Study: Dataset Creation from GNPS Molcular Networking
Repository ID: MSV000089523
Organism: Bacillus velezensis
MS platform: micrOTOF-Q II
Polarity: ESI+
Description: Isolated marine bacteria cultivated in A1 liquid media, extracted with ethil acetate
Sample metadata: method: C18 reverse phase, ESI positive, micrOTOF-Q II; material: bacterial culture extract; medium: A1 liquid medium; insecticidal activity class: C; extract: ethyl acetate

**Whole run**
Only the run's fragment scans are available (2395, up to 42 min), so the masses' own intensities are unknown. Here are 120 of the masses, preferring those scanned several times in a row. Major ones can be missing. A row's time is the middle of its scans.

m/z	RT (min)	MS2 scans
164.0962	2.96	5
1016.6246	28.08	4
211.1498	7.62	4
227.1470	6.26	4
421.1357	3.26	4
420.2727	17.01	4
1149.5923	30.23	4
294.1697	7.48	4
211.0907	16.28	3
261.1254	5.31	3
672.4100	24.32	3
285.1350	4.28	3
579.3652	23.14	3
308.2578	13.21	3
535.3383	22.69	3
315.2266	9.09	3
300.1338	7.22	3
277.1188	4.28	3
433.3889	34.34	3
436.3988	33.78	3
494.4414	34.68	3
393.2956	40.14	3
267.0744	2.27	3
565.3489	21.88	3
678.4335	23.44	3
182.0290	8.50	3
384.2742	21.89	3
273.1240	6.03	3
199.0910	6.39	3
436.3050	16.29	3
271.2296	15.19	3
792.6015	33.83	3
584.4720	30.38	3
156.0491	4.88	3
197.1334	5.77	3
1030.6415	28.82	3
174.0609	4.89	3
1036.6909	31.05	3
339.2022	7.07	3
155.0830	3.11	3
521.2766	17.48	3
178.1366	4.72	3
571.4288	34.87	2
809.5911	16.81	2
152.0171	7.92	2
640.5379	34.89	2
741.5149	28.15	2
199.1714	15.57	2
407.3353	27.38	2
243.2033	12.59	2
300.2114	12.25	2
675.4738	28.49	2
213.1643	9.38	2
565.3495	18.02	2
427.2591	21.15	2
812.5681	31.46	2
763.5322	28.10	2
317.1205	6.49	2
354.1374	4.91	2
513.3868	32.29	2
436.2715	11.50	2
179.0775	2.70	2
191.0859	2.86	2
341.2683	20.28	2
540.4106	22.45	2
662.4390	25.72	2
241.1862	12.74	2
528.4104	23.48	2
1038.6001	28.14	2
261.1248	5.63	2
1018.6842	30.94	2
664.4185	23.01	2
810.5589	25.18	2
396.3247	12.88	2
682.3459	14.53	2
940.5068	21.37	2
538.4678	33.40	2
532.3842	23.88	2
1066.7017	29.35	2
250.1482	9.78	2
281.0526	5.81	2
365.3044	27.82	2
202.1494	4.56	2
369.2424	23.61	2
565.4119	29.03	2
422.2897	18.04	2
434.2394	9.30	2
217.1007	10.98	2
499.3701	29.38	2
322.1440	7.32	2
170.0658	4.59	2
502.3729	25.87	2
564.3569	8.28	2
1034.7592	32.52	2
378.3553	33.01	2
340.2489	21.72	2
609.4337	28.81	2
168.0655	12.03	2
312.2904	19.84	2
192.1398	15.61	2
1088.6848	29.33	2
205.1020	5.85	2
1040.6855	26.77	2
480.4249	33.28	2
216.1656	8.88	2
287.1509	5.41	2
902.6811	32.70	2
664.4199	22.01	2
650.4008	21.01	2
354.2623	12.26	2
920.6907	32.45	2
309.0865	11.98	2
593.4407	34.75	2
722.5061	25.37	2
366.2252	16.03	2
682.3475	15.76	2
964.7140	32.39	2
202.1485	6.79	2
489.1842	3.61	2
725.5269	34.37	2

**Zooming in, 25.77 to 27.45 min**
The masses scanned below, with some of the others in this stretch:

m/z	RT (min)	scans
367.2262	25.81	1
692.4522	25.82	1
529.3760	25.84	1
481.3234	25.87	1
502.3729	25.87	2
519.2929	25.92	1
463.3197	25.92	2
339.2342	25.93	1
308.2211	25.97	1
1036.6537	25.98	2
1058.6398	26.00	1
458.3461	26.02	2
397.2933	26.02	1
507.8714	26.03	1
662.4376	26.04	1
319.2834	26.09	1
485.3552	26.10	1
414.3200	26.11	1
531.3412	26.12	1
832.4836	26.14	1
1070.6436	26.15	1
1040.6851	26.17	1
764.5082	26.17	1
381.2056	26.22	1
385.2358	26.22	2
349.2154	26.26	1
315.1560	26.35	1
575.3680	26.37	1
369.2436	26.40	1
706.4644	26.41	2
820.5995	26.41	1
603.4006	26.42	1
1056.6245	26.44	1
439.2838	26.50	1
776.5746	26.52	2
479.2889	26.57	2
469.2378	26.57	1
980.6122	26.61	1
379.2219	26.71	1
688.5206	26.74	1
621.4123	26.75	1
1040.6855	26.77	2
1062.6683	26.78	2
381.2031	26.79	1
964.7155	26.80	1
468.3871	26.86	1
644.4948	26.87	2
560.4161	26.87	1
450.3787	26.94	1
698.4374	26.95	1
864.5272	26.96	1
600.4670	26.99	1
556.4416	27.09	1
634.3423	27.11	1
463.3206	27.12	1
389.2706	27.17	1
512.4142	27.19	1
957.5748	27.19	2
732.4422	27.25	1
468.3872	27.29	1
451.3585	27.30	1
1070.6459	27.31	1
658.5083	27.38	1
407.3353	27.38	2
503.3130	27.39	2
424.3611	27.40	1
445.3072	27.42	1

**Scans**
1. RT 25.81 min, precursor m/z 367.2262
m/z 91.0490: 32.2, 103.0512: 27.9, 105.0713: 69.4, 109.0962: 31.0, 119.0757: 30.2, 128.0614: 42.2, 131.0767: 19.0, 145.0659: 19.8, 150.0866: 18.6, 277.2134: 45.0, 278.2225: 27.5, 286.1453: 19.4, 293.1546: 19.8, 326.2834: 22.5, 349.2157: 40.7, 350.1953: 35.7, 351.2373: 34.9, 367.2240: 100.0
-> Precursor loses NH3 to 350.1953, H2O to 349.2157.

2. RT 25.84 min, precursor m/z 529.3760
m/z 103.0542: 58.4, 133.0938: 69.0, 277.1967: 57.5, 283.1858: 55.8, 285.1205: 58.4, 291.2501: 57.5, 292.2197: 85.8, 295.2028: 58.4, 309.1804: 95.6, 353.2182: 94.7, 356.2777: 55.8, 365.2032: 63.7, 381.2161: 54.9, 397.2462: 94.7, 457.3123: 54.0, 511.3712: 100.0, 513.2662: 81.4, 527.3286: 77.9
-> Best ion formula, uncertain: C29H53O8+. This ion alone may not settle the call.

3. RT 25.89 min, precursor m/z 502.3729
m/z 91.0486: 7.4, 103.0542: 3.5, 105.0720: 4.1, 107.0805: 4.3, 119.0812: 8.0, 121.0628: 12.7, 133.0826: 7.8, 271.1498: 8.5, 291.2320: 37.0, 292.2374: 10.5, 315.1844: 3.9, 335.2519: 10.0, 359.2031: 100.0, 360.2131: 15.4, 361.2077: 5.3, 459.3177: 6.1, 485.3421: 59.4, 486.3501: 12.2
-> Likely formula C27H48O7 ([M+NH4]+, ion C27H52NO7+).
Fragment ions:
- 121.0628 = C8H9O+
- 359.2031 = C18H31O7+
- 485.3421 = C27H49O7+ loss of NH3
Possible structures for C27H48O7 [M+NH4]+ (probability):
- 0.16 CCCCCCC(C)(C)c1ccc(OCCOCCOCCOCCOCCOCCO)cc1
- 0.04 CCCCCCCCCc1ccc(OCCOCCOCCOCCOCCOCCO)cc1
- 0.80 other

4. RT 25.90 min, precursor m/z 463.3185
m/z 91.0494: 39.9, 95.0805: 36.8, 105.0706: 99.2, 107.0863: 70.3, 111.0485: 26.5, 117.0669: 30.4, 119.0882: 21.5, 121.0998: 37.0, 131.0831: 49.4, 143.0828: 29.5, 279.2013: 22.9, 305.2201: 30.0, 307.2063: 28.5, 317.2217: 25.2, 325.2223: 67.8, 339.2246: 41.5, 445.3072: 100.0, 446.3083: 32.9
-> Precursor loses H2O to 445.3072. Small ions: 107.0863 C8H11+.

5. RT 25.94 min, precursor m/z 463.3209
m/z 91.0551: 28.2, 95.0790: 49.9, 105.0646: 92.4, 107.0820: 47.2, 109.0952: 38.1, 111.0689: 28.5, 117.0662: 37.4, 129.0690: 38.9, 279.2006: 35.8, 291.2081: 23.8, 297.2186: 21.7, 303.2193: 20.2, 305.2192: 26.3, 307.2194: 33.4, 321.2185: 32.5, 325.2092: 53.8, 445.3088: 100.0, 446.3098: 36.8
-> Precursor loses H2O to 445.3088. Candidate ion formulas, none certain: C26H43N2O5+, score 0.33.

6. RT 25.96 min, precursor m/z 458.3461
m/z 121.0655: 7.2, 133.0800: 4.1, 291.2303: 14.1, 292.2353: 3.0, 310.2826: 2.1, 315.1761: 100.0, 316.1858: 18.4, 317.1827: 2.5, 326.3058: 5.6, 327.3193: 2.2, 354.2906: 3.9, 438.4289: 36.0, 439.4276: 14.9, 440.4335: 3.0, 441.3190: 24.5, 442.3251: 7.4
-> Likely formula C25H44O6 ([M+NH4]+, ion C25H48NO6+).
Fragment ions:
- 121.0655 = C8H9O+
- 315.1761 = C16H27O6+
- 326.3058 = C20H40NO2+
- 441.3190 = C25H45O6+ loss of NH3
Possible structures for C25H44O6 [M+NH4]+ (probability):
- 0.26 CCCCCCC(C)(C)c1ccc(OCCOCCOCCOCCOCCO)cc1
- 0.11 CCCCCCCCCc1ccc(OCCOCCOCCOCCOCCO)cc1
- 0.04 CCCCCC(C)(CC)c1ccc(OCCOCCOCCOCCOCCO)cc1
- 0.59 other

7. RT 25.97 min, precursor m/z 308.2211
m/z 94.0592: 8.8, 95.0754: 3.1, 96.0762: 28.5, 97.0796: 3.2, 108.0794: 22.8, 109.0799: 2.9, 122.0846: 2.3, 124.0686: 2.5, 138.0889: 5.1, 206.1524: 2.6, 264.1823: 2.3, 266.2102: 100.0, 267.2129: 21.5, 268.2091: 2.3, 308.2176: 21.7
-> Precursor loses C2H2O to 266.2102. Candidate ion formulas, none certain: C18H30NO3+, score 0.56. Top candidate: [M+H]+ of C18H29NO3. Under C18H30NO3+: peaks explained: 266.2102 C16H28NO2+, 138.0889 C8H12NO+, 108.0794 C7H10N+.

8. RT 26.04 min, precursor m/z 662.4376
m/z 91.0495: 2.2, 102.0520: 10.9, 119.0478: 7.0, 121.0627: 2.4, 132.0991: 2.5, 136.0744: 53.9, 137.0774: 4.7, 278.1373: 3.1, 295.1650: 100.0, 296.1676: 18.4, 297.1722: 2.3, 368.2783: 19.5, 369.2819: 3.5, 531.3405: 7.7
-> Likely formula C36H59N3O8 ([M+H]+, ion C36H60N3O8+).
Fragment ions:
- 119.0478 = C8H7O+
- 136.0744 = C8H10NO+
- 368.2783 = C21H38NO4+

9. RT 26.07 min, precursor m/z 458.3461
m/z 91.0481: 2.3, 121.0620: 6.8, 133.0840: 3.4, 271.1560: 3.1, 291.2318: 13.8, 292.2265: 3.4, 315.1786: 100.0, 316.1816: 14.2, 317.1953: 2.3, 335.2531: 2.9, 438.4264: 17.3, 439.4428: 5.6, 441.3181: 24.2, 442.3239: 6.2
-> Likely formula C25H44O6 ([M+NH4]+, ion C25H48NO6+).
Fragment ions:
- 315.1786 = C16H27O6+
- 441.3181 = C25H45O6+ loss of NH3
Possible structures for C25H44O6 [M+NH4]+ (probability):
- 0.26 CCCCCCC(C)(C)c1ccc(OCCOCCOCCOCCOCCO)cc1
- 0.11 CCCCCCCCCc1ccc(OCCOCCOCCOCCOCCO)cc1
- 0.04 CCCCCC(C)(CC)c1ccc(OCCOCCOCCOCCOCCO)cc1
- 0.59 other

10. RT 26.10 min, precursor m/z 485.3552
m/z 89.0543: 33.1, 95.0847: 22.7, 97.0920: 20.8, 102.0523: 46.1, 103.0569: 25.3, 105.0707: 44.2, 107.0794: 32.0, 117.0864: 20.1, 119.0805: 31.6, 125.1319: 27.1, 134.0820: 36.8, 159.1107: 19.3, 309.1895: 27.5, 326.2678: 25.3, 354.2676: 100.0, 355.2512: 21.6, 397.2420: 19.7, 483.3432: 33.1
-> Small ions: 125.1319 C9H17+, 107.0794 C3H11N2O2+.

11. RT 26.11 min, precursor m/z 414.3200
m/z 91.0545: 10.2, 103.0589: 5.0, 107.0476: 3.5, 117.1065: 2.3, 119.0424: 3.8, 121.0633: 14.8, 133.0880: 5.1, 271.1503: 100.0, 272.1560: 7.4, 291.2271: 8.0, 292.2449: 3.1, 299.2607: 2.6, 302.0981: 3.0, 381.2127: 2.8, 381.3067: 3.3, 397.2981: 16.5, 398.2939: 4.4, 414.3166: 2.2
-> Tentatively CCCCCCC(C)(C)c1ccc(OCCOCCOCCOCCO)cc1 or a related isomer (C23H40O5, [M+NH4]+).
Fragment ions:
- 91.0545 = C7H7+
- 121.0633 = C8H9O+
- 271.1503 = C14H23O5+
- 414.3166 = C23H44NO5+ precursor
Possible structures for C23H40O5 [M+NH4]+ (probability):
- 0.41 CCCCCCC(C)(C)c1ccc(OCCOCCOCCOCCO)cc1
- 0.59 other

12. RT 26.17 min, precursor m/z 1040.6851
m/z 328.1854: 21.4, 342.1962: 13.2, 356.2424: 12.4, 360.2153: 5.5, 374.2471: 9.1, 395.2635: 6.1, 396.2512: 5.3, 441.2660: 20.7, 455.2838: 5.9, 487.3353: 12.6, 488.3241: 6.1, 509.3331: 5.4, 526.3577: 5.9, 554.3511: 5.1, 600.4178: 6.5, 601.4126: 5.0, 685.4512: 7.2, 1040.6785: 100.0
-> Best ion formula, uncertain: C52H94N7O14+.
Possible structures for C52H93N7O14 [M+H]+ (probability):
- 0.12 Gageostatin A, CCC(C)CCCCCCCC(O)CC(=O)NC(CCC(=O)O)C(=O)NC(CC(C)C)C(=O)NC(CC(C)C)C(=O)NC(C(=O)NC(CC(=O)O)C(=O)NC(CC(C)C)C(=O)NC(CC(C)C)C(=O)O)C(C)C
- 0.04 CC(C)CCCCCCCC(O)CC(=O)NC(CCC(=O)O)C(=O)NC(CC(=O)NC(CC(C)C)C(=O)NC(C(=O)NC(CC(=O)O)C(=O)NC(CC(C)C)C(=O)NC(CC(C)C)C(=O)O)C(C)C)CC(C)C
- 0.04 CCCCCCCCCCCC(O)CC(=O)NC(CCC(=O)O)C(=O)NC(CC(C)C)C(=O)NC(CC(C)C)C(=O)NC(C(=O)NC(CC(=O)O)C(=O)NC(CC(C)C)C(=O)NC(CC(C)C)C(=O)O)C(C)C
- 0.80 other

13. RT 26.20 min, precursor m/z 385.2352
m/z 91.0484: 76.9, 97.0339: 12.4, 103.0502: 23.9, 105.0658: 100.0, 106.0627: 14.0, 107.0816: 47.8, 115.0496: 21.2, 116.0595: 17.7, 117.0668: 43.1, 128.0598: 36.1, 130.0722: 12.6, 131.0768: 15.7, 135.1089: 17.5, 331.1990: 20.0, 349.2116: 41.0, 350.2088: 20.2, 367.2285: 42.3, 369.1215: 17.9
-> Best ion formula, uncertain: C22H34NaO4+.

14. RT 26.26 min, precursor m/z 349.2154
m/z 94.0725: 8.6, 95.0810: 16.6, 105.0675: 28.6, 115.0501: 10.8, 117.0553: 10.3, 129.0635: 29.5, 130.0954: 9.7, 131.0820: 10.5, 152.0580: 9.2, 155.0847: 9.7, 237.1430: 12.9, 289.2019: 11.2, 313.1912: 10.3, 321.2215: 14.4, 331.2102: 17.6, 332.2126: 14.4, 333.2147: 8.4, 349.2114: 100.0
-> Precursor loses CO to 321.2215, 2 H2O to 313.1912.

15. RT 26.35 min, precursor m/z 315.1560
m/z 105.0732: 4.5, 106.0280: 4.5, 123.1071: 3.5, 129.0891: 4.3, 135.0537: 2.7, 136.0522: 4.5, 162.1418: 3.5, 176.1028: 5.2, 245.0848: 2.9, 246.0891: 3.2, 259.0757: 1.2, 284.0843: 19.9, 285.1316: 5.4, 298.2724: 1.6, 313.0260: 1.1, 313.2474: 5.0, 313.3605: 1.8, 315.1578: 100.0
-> The ion is C17H24NaO4+. This ion alone may not settle the call.

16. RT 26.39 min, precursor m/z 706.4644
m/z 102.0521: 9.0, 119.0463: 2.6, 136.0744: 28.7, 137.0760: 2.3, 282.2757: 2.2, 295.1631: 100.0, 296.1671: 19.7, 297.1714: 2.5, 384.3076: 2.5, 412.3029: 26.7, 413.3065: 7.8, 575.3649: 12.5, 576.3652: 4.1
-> Likely formula C38H63N3O9 ([M+H]+, ion C38H64N3O9+).
Fragment ions:
- 136.0744 = C8H10NO+
- 295.1631 = C15H23N2O4+

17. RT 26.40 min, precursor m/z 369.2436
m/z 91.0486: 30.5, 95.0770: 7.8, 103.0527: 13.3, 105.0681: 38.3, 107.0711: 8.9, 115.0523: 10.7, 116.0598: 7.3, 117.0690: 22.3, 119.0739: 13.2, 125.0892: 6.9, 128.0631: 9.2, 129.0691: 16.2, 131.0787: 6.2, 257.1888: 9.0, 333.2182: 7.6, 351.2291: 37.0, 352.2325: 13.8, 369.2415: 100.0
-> Best ion formula, uncertain: C24H33O3+.
Fragment ions:
- 103.0527 = C8H7+
- 105.0681 = C8H9+
- 115.0523 = C9H7+
- 117.0690 = C9H9+
- 129.0691 = C10H9+
- 257.1888 = C18H25O+
- 333.2182 = C24H29O+ loss of 2 H2O
- 351.2291 = C24H31O2+ loss of H2O
- 369.2415 = C24H33O3+ precursor
Possible structures for C24H32O3 [M+H]+ (probability):
- 0.20 CC12CCC3C(CCC4CC(O)CCC43C)C1=CCC2c1ccc(=O)oc1
- 0.80 other

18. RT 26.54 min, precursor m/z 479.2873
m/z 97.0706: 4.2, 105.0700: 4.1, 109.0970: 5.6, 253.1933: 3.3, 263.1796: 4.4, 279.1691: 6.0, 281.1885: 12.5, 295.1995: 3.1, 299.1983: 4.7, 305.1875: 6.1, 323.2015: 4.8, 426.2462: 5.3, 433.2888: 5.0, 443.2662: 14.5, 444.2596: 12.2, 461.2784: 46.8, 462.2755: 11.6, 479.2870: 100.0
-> Likely formula C29H38N2O4 ([M+H]+, ion C29H39N2O4+).
Fragment ions:
- 105.0700 = C8H9+
- 253.1933 = C19H25+
- 263.1796 = C20H23+
- 279.1691 = C15H23N2O3+
- 281.1885 = C20H25O+
- 295.1995 = C16H27N2O3+
- 323.2015 = C22H27O2+
- 443.2662 = C29H35N2O2+ loss of 2 H2O
- 461.2784 = C29H37N2O3+ loss of H2O
- 479.2870 = C29H39N2O4+ precursor
Possible structures for C29H38N2O4 [M+H]+ (probability):
- 0.30 Ikarugamycin, CCC1C(C)CC2C1C=CC1C3CC=CC(=O)NCCCC4NC(=O)C(=C(O)C=CC3CC12)C4=O
- 0.04 pactamide C, CCC1CC2CC3C=CC=CC(=O)NCCCC4NC(=O)C(=C4O)C(=O)C=CC=CCC3C2C1C
- 0.66 other

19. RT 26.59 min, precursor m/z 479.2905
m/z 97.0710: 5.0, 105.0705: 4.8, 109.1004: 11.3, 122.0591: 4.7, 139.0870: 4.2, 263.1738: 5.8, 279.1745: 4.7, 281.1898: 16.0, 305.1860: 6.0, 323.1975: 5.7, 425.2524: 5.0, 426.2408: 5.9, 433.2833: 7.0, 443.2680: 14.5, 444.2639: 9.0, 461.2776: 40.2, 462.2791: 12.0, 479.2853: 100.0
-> Likely formula C29H38N2O4 ([M+H]+, ion C29H39N2O4+).
Fragment ions:
- 105.0705 = C8H9+
- 109.1004 = C8H13+
- 122.0591 = C7H8NO+
- 139.0870 = C7H11N2O+
- 263.1738 = C15H23N2O2+
- 279.1745 = C20H23O+
- 281.1898 = C20H25O+
- 426.2408 = C29H32NO2+ loss of 2 H2O + NH3
- 433.2833 = C28H37N2O2+ loss of CH2O2
- 443.2680 = C29H35N2O2+ loss of 2 H2O
- 461.2776 = C29H37N2O3+ loss of H2O
- 479.2853 = C29H39N2O4+ precursor
Possible structures for C29H38N2O4 [M+H]+ (probability):
- 0.30 Ikarugamycin, CCC1C(C)CC2C1C=CC1C3CC=CC(=O)NCCCC4NC(=O)C(=C(O)C=CC3CC12)C4=O
- 0.04 pactamide C, CCC1CC2CC3C=CC=CC(=O)NCCCC4NC(=O)C(=C4O)C(=O)C=CC=CCC3C2C1C
- 0.66 other

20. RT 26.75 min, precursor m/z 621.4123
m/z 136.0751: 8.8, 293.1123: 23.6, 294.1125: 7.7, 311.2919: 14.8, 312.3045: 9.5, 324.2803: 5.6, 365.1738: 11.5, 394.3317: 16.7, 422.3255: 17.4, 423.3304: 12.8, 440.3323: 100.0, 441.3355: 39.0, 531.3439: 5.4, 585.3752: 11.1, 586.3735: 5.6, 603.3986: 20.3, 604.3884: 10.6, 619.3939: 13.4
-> Precursor loses H2O to 603.3986. Candidate ion formulas, none certain: C34H57N2O8+, score 0.72; C40H53N4O2+, score 0.13. Top candidate: [M+H]+ of C34H56N2O8. Under C34H57N2O8+: fragment formulas: 604.3884 C34H54NO8+, 603.3986 C34H55N2O7+, 586.3735 C34H52NO7+, 531.3439 C30H47N2O6+, 422.3255 C25H44NO4+, 394.3317 C24H44NO3+, 311.2919 C20H39O2+, 294.1125 C18H16NO3+, 136.0751 C8H10NO+.

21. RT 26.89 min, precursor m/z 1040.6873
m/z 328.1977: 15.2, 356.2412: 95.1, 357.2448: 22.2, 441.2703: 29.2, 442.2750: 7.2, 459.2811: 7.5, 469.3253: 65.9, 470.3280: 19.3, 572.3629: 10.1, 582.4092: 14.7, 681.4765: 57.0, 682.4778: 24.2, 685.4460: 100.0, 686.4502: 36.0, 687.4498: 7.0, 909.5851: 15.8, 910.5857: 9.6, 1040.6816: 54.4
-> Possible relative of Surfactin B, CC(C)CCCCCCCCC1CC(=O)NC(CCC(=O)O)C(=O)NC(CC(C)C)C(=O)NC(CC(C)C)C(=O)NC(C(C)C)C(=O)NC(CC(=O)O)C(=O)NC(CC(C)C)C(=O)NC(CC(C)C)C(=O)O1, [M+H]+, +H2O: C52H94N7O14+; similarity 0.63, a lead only.

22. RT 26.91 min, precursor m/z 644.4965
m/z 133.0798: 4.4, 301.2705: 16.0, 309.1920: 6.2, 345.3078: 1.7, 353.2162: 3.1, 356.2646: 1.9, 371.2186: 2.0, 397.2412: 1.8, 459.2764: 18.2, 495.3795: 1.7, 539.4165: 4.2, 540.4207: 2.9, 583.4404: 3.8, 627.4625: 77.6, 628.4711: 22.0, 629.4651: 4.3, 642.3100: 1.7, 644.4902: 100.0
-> Likely formula C32H66O11 ([M+NH4]+, ion C32H70NO11+).
Fragment ions:
- 301.2705 = C18H37O3+
- 353.2162 = C16H33O8+
- 459.2764 = C20H43O11+
- 539.4165 = C28H59O9+
- 583.4404 = C30H63O10+ loss of C2H7NO
- 627.4625 = C32H67O11+ loss of NH3
- 644.4902 = C32H70NO11+ precursor
Possible structures for C32H66O11 [M+NH4]+ (probability):
- 0.49 CCCCCCCCCCCCOCCOCCOCCOCCOCCOCCOCCOCCOCCOCCO
- 0.51 other

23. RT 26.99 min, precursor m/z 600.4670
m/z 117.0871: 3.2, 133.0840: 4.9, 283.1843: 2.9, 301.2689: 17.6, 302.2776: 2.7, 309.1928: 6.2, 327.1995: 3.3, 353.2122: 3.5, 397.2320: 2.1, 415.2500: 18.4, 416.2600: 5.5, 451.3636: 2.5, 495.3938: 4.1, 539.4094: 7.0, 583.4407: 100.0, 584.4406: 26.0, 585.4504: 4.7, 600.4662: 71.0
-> The ion is C30H66NO10+.
Fragment ions:
- 133.0840 = C6H13O3+
- 301.2689 = C18H37O3+
- 415.2500 = C18H39O10+
- 539.4094 = C28H59O9+ loss of C2H7NO
- 583.4407 = C30H63O10+ loss of NH3
- 584.4406 = C29H62NO10+ loss of CH4
- 600.4662 = C30H66NO10+ precursor

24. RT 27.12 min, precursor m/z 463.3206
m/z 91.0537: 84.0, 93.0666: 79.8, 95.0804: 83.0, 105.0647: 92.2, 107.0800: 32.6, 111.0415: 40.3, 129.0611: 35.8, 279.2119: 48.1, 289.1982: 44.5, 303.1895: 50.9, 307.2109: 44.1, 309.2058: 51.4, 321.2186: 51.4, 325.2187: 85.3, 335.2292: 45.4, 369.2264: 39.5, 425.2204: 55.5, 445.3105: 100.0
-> Precursor loses H2O to 445.3105.

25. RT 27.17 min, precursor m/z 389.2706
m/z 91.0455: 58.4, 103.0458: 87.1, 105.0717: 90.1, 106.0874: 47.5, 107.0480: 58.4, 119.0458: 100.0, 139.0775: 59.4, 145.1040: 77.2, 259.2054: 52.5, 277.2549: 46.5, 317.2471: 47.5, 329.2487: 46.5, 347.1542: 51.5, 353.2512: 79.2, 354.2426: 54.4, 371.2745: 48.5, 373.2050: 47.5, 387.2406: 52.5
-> Best ion formula, uncertain: C24H37O4+. This spectrum alone may not be enough to confirm it. Much of the strong signal is not assigned to this ion.

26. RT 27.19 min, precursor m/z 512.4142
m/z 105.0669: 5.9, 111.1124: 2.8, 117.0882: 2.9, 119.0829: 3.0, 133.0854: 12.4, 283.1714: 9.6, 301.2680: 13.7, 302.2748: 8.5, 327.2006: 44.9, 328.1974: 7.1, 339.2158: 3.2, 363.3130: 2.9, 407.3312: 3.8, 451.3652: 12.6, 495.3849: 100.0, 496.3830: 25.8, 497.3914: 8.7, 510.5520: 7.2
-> The ion is C26H58NO8+.
Fragment ions:
- 133.0854 = C6H13O3+
- 283.1714 = C12H27O7+
- 327.2006 = C14H31O8+
- 328.1974 = C13H30NO8+
- 451.3652 = C24H51O7+ loss of C2H7NO
- 495.3849 = C26H55O8+ loss of NH3
- 496.3830 = C25H54NO8+ loss of CH4

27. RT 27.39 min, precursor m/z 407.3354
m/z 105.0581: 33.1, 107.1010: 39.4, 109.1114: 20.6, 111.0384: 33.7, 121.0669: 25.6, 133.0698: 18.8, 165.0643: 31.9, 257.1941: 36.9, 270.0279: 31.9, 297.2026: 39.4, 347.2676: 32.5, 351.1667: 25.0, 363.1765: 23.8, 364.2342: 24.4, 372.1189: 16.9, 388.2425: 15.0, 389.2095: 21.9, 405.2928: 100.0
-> The ion is C22H47O6+. This ion alone may not settle the call. Much of the strong signal is not assigned to this ion.

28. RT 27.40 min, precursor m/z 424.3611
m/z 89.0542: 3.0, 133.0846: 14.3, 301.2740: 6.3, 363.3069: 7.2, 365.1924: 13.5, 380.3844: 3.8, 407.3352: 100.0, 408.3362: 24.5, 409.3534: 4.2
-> Tentatively Laureth-5, CCCCCCCCCCCCOCCOCCOCCOCCOCCO or a related isomer (C22H46O6, [M+NH4]+). Class: Organooxygen compounds.
Fragment ions:
- 363.3069 = C20H43O5+ loss of C2H7NO
- 407.3352 = C22H47O6+ loss of NH3

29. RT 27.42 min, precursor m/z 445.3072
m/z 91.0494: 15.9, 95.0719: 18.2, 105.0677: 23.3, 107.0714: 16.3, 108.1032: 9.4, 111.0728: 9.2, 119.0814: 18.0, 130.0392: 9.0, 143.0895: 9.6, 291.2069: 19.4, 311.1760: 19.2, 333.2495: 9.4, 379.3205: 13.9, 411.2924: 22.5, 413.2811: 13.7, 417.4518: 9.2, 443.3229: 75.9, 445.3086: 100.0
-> Precursor loses CH4O to 413.2811.

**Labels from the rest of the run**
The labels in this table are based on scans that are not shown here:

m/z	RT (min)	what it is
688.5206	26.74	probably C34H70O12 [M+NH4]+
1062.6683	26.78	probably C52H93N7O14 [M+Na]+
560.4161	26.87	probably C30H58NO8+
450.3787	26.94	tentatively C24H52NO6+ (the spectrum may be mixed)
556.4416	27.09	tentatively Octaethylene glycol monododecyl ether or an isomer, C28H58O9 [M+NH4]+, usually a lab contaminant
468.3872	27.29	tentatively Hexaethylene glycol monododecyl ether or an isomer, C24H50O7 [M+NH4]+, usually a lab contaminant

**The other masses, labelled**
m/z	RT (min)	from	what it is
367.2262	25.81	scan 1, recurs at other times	not assigned (perhaps background, or a peak's tail)
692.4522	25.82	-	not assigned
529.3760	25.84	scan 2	tentatively C29H53O8+
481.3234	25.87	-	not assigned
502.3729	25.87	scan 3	probably C27H48O7 [M+NH4]+, in a PEG-type series, so probably a contaminant
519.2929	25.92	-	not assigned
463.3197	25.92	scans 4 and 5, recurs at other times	not assigned (perhaps background, or a peak's tail)
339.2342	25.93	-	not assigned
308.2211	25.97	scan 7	not assigned
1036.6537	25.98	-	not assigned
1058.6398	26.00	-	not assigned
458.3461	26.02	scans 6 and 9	probably C25H44O6 [M+NH4]+, in a PEG-type series, so probably a contaminant
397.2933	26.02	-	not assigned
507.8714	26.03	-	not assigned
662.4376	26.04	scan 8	probably C36H59N3O8 [M+H]+
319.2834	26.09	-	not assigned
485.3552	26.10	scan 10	not assigned
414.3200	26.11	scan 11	tentatively CCCCCCC(C)(C)c1ccc(OCCOCCOCCOCCO)cc1 or an isomer, C23H40O5 [M+NH4]+, usually a lab contaminant
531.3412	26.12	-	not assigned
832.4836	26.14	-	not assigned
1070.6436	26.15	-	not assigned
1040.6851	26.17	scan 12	tentatively C52H94N7O14+
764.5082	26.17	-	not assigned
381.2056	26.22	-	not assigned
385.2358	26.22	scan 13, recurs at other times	tentatively C22H34NaO4+ (perhaps background, or a peak's tail)
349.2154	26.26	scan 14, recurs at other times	not assigned (perhaps background, or a peak's tail)
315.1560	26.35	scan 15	probably C17H24NaO4+
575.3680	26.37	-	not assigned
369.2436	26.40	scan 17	tentatively C24H33O3+
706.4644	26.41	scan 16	probably C38H63N3O9 [M+H]+
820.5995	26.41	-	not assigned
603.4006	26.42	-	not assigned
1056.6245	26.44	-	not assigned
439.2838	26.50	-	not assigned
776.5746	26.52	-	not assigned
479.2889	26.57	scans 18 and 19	probably C29H38N2O4 [M+H]+
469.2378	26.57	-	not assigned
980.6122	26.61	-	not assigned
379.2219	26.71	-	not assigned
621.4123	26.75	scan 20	not assigned
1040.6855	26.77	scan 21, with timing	probably [M+H]+ of the molecule that gives 1062.6683 (C52H93N7O14)
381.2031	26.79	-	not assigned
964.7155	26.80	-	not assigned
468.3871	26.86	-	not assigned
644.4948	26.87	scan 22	probably C32H66O11 [M+NH4]+
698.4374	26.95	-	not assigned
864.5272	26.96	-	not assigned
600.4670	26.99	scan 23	C30H66NO10+
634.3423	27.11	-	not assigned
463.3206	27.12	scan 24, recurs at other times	not assigned (perhaps background, or a peak's tail)
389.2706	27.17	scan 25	tentatively C24H37O4+ (the spectrum may be mixed)
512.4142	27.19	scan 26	C26H58NO8+
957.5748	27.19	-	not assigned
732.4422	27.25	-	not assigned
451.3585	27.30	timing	probably [M+H]+ of the molecule that gives 468.3872 (tentatively Hexaethylene glycol monododecyl ether or an isomer), usually a lab contaminant
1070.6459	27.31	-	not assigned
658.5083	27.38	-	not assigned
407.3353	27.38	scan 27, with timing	probably [M+H]+ of the molecule that gives 424.3611 (tentatively Laureth-5 or an isomer), usually a lab contaminant
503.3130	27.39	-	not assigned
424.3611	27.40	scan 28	tentatively Laureth-5 or an isomer, C22H46O6 [M+NH4]+, usually a lab contaminant
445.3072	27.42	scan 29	not assigned

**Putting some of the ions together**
- At 26.78 min, 2 masses probably come from one molecule, C52H93N7O14: 1062.6683 [M+Na]+ and 1040.6855 [M+H]+.
- At 27.29 min, 2 masses probably come from one molecule, tentatively Hexaethylene glycol monododecyl ether or an isomer (C24H50O7), usually a lab contaminant: 468.3872 [M+NH4]+ and 451.3585 [M+H]+.
- At 27.40 min, 2 masses probably come from one molecule, tentatively Laureth-5 or an isomer (C22H46O6), usually a lab contaminant: 424.3611 [M+NH4]+ and 407.3353 [M+H]+.